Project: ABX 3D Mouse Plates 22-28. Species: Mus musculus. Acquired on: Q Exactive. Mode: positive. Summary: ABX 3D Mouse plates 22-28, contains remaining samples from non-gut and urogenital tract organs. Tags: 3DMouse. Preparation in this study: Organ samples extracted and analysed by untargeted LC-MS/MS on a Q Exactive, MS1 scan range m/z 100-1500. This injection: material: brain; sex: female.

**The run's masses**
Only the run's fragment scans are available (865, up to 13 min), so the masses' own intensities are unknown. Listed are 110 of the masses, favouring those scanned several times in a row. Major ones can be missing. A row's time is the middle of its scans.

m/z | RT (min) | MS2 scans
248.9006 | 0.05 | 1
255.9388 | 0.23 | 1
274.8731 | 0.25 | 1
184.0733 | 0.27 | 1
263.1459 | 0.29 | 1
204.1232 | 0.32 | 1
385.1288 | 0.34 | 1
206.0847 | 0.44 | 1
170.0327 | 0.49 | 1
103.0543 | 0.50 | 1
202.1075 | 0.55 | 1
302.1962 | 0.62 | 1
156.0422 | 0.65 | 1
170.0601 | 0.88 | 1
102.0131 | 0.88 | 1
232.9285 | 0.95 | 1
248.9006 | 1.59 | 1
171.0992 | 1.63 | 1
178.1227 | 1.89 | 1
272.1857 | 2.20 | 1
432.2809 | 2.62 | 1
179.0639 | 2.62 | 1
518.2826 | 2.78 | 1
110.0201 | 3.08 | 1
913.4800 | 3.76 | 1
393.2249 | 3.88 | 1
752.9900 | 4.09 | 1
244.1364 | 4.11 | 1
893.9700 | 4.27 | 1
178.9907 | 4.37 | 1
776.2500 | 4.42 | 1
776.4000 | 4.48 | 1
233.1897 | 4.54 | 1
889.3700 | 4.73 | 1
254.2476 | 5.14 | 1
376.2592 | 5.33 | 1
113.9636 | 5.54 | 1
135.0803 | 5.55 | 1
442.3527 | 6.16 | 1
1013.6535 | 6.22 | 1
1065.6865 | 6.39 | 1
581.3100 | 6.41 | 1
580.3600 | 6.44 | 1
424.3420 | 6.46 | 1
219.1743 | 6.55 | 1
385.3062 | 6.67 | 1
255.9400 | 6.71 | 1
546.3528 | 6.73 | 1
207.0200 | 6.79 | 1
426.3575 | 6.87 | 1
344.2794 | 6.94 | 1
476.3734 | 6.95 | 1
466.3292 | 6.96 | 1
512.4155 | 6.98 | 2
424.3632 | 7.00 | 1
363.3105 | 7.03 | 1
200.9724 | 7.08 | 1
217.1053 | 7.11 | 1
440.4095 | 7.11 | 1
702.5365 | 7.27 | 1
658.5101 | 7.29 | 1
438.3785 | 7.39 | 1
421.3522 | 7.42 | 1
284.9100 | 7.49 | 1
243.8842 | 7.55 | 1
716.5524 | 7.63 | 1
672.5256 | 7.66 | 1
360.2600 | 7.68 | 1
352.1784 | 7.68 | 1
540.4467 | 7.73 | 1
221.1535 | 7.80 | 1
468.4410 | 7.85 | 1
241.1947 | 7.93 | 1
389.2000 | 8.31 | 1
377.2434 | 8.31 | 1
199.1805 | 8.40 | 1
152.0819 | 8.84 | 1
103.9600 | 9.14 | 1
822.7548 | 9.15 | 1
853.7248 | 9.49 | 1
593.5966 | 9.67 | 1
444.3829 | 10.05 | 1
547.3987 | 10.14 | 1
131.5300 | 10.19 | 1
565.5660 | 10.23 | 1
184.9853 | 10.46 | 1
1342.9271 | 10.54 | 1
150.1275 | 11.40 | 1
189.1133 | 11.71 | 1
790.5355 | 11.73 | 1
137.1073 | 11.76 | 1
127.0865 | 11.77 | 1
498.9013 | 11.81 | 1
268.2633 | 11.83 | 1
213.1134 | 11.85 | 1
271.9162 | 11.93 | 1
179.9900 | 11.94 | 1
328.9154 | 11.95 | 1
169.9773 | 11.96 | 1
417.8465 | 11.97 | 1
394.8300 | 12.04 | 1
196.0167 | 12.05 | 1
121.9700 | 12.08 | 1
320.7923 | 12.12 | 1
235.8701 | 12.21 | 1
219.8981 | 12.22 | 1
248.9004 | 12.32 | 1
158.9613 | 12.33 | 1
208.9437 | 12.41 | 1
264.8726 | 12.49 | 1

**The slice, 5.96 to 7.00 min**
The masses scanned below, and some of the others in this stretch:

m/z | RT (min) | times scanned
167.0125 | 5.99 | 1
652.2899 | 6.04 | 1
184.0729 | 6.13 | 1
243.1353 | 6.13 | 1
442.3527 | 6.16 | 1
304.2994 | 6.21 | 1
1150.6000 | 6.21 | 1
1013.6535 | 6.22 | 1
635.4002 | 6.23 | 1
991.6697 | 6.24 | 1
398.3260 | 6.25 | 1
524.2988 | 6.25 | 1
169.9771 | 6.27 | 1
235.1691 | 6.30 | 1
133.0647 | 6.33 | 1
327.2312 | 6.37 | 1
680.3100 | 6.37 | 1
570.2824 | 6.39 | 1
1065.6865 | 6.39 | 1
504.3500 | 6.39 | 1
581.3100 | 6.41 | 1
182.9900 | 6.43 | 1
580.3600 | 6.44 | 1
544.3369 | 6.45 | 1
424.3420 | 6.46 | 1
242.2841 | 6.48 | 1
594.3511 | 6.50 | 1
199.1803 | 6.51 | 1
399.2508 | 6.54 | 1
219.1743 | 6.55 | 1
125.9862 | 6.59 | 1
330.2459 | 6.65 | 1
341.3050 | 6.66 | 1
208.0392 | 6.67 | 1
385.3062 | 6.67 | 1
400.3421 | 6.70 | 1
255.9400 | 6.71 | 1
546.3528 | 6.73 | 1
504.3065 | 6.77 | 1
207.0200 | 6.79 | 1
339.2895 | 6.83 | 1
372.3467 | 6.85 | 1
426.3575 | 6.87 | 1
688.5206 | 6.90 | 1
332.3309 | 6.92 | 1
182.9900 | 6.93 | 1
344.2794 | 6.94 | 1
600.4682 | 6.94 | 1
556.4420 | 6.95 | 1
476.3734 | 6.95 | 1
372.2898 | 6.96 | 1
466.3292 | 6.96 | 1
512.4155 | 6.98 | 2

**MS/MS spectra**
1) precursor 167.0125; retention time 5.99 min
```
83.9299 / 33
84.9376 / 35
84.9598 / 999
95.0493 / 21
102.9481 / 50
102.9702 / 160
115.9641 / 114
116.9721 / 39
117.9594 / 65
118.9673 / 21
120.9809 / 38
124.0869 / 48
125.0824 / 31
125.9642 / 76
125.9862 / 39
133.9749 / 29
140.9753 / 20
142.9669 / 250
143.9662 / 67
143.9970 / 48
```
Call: Likely inorganic or metal-containing ion.

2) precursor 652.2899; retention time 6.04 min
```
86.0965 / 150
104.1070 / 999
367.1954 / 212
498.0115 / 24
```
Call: Fragments with one fitting formula: 104.1070 C5H14NO+, 86.0965 C5H12N+. Commonly read as 104.1070 (choline), though other structures fit.

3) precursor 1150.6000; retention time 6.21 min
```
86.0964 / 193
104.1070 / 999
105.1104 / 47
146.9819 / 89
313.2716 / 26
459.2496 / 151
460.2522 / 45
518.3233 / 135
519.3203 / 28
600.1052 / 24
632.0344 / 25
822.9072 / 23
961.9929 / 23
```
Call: Fragments with one fitting formula: 104.1070 C5H14NO+, 86.0964 C5H12N+. Commonly read as 104.1070 (choline), 86.0964 (leucine or isoleucine immonium), though other structures fit.

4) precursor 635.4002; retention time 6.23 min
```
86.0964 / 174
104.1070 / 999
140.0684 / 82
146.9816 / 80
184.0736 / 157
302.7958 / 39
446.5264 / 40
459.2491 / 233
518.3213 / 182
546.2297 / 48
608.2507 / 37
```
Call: Fragments with one fitting formula: 104.1070 C5H14NO+, 86.0964 C5H12N+. Commonly read as 104.1070 (choline), though other structures fit.

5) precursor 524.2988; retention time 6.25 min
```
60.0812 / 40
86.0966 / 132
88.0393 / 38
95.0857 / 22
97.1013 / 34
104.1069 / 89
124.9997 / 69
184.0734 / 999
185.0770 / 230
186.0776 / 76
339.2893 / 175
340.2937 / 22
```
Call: Tentatively the lipid PC 16:1;O (C24H46NO9P, [M+H]+).
Peak assignments:
- 60.0812 C3H10N+
- 86.0966 C5H12N+
- 104.1069 C5H14NO+
- 124.9997 C2H6O4P+
- 184.0734 C5H15NO4P+
- 339.2893 C21H39O3+

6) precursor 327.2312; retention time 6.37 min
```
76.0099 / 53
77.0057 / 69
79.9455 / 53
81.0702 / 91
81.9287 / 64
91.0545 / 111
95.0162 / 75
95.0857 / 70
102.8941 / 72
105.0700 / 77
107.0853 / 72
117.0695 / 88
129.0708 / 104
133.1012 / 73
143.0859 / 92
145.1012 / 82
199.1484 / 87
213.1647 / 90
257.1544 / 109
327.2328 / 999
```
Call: Tentatively the lipid FA 22:7 (C22H30O2, [M+H]+).
Peak assignments:
- 81.0702 C6H9+
- 91.0545 C7H7+
- 95.0857 C7H11+
- 105.0700 C8H9+
- 107.0853 C8H11+
- 117.0695 C9H9+
- 129.0708 C10H9+
- 133.1012 C10H13+
- 143.0859 C11H11+
- 145.1012 C11H13+
- 199.1484 C15H19+
- 213.1647 C16H21+
- 257.1544 C17H21O2+ (C5H10 lost)
- 327.2328 precursor

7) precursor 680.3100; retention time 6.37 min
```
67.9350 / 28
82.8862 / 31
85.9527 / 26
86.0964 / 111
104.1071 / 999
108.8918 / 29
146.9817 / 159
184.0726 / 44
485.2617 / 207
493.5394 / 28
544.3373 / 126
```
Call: Fragments with one fitting formula: 104.1071 C5H14NO+, 86.0964 C5H12N+. Commonly read as 104.1071 (choline), though other structures fit.

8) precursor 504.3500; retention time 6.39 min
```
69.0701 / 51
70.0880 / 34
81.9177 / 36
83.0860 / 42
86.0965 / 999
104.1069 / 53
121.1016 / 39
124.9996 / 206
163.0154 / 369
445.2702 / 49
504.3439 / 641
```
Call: Tentative formulas, best first: C24H51NNaO8+ 0.29. Fragments with one fitting formula: 104.1069 C5H14NO+, 86.0965 C5H12N+, 69.0701 C5H9+. Commonly read as 86.0965 (leucine or isoleucine immonium), though other structures fit.

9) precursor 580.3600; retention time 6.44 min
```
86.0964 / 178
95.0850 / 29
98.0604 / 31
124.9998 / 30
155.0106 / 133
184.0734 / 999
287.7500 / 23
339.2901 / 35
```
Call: C28H55NO9P+; most likely C28H54NO9P as [M+H]+. No structure assigned. Likely class: Glycerophospholipids.
Peak assignments:
- 86.0964 C5H12N+
- 155.0106 C3H8O5P+
- 184.0734 C5H15NO4P+

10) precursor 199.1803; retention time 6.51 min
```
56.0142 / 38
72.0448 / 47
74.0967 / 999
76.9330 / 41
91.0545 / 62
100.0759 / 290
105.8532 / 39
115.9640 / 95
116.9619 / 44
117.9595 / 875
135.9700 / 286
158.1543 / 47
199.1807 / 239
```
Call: C11H23N2O+; most likely C11H22N2O as [M+H]+. No structure assigned. Likely class: Organic carbonic acids and derivatives.
Candidates for C11H22N2O [M+H]+, with the chance of each:
- 3-cyclohexyl-1,1-diethylurea, CCN(CC)C(=O)NC1CCCCC1 (0.49)
- something else (0.51)
Peak assignments:
- 72.0448 C3H6NO+
- 74.0967 C4H12N+
- 91.0545 C7H7+
- 100.0759 C5H10NO+ (C6H13N lost)
- 158.1543 C9H20NO+ (C2H3N lost)
- 199.1807 precursor

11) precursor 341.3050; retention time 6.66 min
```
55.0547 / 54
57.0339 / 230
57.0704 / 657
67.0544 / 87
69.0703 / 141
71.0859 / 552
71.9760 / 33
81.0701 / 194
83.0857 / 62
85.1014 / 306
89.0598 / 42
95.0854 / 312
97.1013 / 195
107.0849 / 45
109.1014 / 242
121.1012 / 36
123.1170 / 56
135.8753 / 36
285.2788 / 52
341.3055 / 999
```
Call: Ion formula C21H41O3+; adduct and structure open. Likely class: Glycerolipids.
Peak assignments:
- 55.0547 C4H7+
- 57.0339 C3H5O+
- 57.0704 C4H9+
- 67.0544 C5H7+
- 69.0703 C5H9+
- 71.0859 C5H11+
- 81.0701 C6H9+
- 83.0857 C6H11+
- 85.1014 C6H13+
- 95.0854 C7H11+
- 97.1013 C7H13+
- 107.0849 C8H11+
- 109.1014 C8H13+
- 121.1012 C9H13+
- 123.1170 C9H15+
- 285.2788 C18H37O2+ (C3H4O lost)
- 341.3055 precursor

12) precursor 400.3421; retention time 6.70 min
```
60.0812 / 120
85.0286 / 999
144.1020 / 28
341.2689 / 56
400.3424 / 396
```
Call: Ion formula C23H46NO4+; adduct and structure open. Likely class: Fatty Acyls.
Peak assignments:
- 60.0812 C3H10N+
- 85.0286 C4H5O2+
- 341.2689 C20H37O4+ (C3H9N lost)
- 400.3424 precursor

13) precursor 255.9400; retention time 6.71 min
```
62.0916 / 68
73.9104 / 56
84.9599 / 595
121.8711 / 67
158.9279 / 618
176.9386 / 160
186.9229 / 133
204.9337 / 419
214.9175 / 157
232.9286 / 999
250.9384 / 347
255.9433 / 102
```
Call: Likely inorganic or metal-containing ion.

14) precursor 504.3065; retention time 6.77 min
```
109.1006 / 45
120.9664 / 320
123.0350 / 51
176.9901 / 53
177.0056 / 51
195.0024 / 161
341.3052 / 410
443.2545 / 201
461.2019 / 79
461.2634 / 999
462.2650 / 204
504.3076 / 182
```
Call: C23H48NO7P, seen as [M+Na]+: LPE 18:0. Class: lysophosphatidylethanolamine.
Peak assignments:
- 195.0024 C3H9NaO6P+
- 341.3052 C21H41O3+
- 443.2545 C21H41NaO6P+ (C2H7NO lost)
- 461.2634 C21H43NaO7P+ (C2H5N lost)
- 504.3076 precursor

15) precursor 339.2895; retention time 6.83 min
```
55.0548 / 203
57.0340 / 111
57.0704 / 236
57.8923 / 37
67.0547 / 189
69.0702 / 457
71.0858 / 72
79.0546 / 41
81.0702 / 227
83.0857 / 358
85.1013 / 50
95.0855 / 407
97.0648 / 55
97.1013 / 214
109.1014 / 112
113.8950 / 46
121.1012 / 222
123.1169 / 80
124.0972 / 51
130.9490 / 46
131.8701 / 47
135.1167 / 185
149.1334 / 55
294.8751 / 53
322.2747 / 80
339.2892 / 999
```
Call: C21H39O3+; most likely C21H40O4 as [M+H-H2O]+. No structure assigned. Likely class: Glycerolipids.
Peak assignments:
- 55.0548 C4H7+
- 57.0340 C3H5O+
- 57.0704 C4H9+
- 67.0547 C5H7+
- 69.0702 C5H9+
- 71.0858 C5H11+
- 79.0546 C6H7+
- 81.0702 C6H9+
- 83.0857 C6H11+
- 85.1013 C6H13+
- 95.0855 C7H11+
- 97.0648 C6H9O+
- 97.1013 C7H13+
- 109.1014 C8H13+
- 121.1012 C9H13+
- 123.1169 C9H15+
- 135.1167 C10H15+
- 149.1334 C11H17+
- 339.2892 precursor

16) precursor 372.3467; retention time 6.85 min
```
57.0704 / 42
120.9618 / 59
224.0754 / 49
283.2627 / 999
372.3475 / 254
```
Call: Ion formula C22H46NO3+; adduct and structure open.
Peak assignments:
- 57.0704 C4H9+
- 283.2627 C18H35O2+ (C4H11NO lost)
- 372.3475 precursor

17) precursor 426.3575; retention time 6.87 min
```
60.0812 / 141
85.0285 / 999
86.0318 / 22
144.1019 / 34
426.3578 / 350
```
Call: Ion formula C25H48NO4+; adduct and structure open. Likely class: Fatty Acyls.
Peak assignments:
- 60.0812 C3H10N+
- 85.0285 C4H5O2+
- 426.3578 precursor

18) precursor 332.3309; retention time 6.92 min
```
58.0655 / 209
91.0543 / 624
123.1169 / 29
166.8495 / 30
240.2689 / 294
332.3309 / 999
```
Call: Ion formula C23H42N+; adduct and structure open. Likely class: Benzene and substituted derivatives.
Peak assignments:
- 58.0655 C3H8N+
- 91.0543 C7H7+
- 123.1169 C9H15+
- 240.2689 C16H34N+ (C7H8 lost)
- 332.3309 precursor

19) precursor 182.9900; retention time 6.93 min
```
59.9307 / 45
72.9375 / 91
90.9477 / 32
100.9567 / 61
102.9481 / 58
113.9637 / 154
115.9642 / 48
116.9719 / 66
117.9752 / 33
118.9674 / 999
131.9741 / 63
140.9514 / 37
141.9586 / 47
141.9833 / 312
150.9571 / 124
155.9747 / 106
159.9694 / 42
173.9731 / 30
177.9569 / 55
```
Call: Likely inorganic or metal-containing ion.

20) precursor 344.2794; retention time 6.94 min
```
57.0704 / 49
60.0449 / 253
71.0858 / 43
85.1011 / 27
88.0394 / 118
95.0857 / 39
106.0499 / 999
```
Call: Level 2: Ser-C16:0 | C19H37NO4 | [M+H]+ | C(CCCCCCCCCCCC)CCC(=O)NC(CO)C(=O)O Chain, branch and double-bond positions are not determined.
Peak assignments:
- 57.0704 C4H9+
- 60.0449 C2H6NO+
- 71.0858 C5H11+
- 85.1011 C6H13+
- 88.0394 C3H6NO2+
- 95.0857 C7H11+
- 106.0499 C3H8NO3+

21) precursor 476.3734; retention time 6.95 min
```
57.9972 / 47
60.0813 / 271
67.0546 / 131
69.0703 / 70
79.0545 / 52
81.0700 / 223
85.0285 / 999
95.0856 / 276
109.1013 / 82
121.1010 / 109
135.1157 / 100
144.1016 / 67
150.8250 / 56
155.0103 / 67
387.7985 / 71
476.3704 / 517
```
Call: Level 3: related to CAR 20:4, with +C2H4 (+28.0313 Da). That gives C29H49NO4 ([M+H]+). Likely change: C2H4 more (chain two carbons longer, or two methyls). The formula is firmer than the structure.
Peak assignments:
- 60.0813 C3H10N+
- 67.0546 C5H7+
- 69.0703 C5H9+
- 79.0545 C6H7+
- 81.0700 C6H9+
- 85.0285 C4H5O2+
- 95.0856 C7H11+
- 109.1013 C8H13+
- 121.1010 C9H13+
- 144.1016 C7H14NO2+
- 476.3704 precursor

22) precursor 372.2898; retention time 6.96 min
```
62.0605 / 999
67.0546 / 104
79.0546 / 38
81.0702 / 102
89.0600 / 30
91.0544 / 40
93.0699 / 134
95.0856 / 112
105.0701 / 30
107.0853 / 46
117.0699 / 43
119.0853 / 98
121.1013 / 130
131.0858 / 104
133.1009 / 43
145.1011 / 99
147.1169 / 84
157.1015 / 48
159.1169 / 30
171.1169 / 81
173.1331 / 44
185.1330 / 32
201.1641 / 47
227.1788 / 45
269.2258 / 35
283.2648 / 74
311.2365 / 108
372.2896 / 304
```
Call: Lipid: NAE 22:6 (C24H37NO2, [M+H]+). Double-bond position and branching are not determined.
Peak assignments:
- 62.0605 C2H8NO+
- 67.0546 C5H7+
- 81.0702 C6H9+
- 91.0544 C7H7+
- 93.0699 C7H9+
- 95.0856 C7H11+
- 107.0853 C8H11+
- 117.0699 C9H9+
- 119.0853 C9H11+
- 121.1013 C9H13+
- 131.0858 C10H11+
- 133.1009 C10H13+
- 145.1011 C11H13+
- 147.1169 C11H15+
- 157.1015 C12H13+
- 171.1169 C13H15+
- 173.1331 C13H17+
- 201.1641 C15H21+
- 227.1788 C17H23+
- 311.2365 C22H31O+ (C2H7NO lost)
- 372.2896 precursor

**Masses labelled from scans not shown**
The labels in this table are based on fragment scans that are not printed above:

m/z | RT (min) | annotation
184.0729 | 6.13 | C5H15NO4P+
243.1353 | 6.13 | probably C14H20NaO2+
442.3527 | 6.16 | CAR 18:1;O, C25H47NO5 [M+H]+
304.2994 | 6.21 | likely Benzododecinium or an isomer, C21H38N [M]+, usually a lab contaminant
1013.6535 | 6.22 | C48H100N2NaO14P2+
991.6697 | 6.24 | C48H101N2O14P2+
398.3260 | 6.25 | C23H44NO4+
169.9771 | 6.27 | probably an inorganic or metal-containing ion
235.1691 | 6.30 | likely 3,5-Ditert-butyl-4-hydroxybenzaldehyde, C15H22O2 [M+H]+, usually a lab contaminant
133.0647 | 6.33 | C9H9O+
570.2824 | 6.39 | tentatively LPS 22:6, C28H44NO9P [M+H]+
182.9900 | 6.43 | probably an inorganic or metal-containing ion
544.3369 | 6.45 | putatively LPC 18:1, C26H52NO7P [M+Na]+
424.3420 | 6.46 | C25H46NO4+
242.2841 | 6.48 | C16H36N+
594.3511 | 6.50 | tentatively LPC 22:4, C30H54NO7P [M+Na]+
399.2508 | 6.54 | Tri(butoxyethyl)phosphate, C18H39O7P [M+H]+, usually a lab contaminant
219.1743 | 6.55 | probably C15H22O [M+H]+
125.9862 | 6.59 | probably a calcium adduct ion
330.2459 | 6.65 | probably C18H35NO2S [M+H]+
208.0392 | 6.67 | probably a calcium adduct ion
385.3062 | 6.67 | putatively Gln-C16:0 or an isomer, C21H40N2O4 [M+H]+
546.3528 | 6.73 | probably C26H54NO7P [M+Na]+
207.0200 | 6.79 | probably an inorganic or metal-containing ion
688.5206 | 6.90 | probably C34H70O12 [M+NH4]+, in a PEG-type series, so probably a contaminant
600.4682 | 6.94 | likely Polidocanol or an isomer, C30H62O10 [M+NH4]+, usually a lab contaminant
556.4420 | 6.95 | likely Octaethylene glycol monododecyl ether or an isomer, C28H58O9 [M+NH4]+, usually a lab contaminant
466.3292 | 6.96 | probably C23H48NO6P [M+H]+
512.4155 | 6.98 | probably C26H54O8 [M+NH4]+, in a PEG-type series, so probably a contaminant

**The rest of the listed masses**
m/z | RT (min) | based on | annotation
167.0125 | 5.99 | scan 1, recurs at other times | probably an inorganic or metal-containing ion (perhaps background, or a peak's tail)
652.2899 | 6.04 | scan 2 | no label
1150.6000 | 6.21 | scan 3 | no label
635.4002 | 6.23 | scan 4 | no label
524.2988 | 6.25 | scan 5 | tentatively PC 16:1;O, C24H46NO9P [M+H]+
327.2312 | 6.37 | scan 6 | tentatively FA 22:7, C22H30O2 [M+H]+
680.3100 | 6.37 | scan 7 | no label
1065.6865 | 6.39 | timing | probably [2M+Na]+ of the molecule that gives 544.3369 (putatively LPC 18:1)
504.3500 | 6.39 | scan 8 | no label
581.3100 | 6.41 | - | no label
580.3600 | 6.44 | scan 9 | probably C28H54NO9P [M+H]+
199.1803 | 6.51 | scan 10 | probably C11H22N2O [M+H]+
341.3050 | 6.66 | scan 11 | C21H41O3+
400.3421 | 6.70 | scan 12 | C23H46NO4+
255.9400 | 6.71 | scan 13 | probably an inorganic or metal-containing ion
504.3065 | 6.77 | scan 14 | putatively LPE 18:0, C23H48NO7P [M+Na]+
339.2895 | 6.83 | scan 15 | probably C21H40O4 [M+H-H2O]+
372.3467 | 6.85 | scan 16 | C22H46NO3+
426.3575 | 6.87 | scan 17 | C25H48NO4+
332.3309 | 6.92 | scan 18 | C23H42N+
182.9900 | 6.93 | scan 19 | probably an inorganic or metal-containing ion
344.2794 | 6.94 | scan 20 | putatively Ser-C16:0 or an isomer, C19H37NO4 [M+H]+
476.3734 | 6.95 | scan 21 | probably C29H49NO4 [M+H]+
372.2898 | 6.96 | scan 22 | NAE 22:6, C24H37NO2 [M+H]+

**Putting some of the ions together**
- At 6.45 min, 2 masses probably come from one molecule, putatively LPC 18:1 (C26H52NO7P): 544.3369 [M+Na]+ and 1065.6865 [2M+Na]+.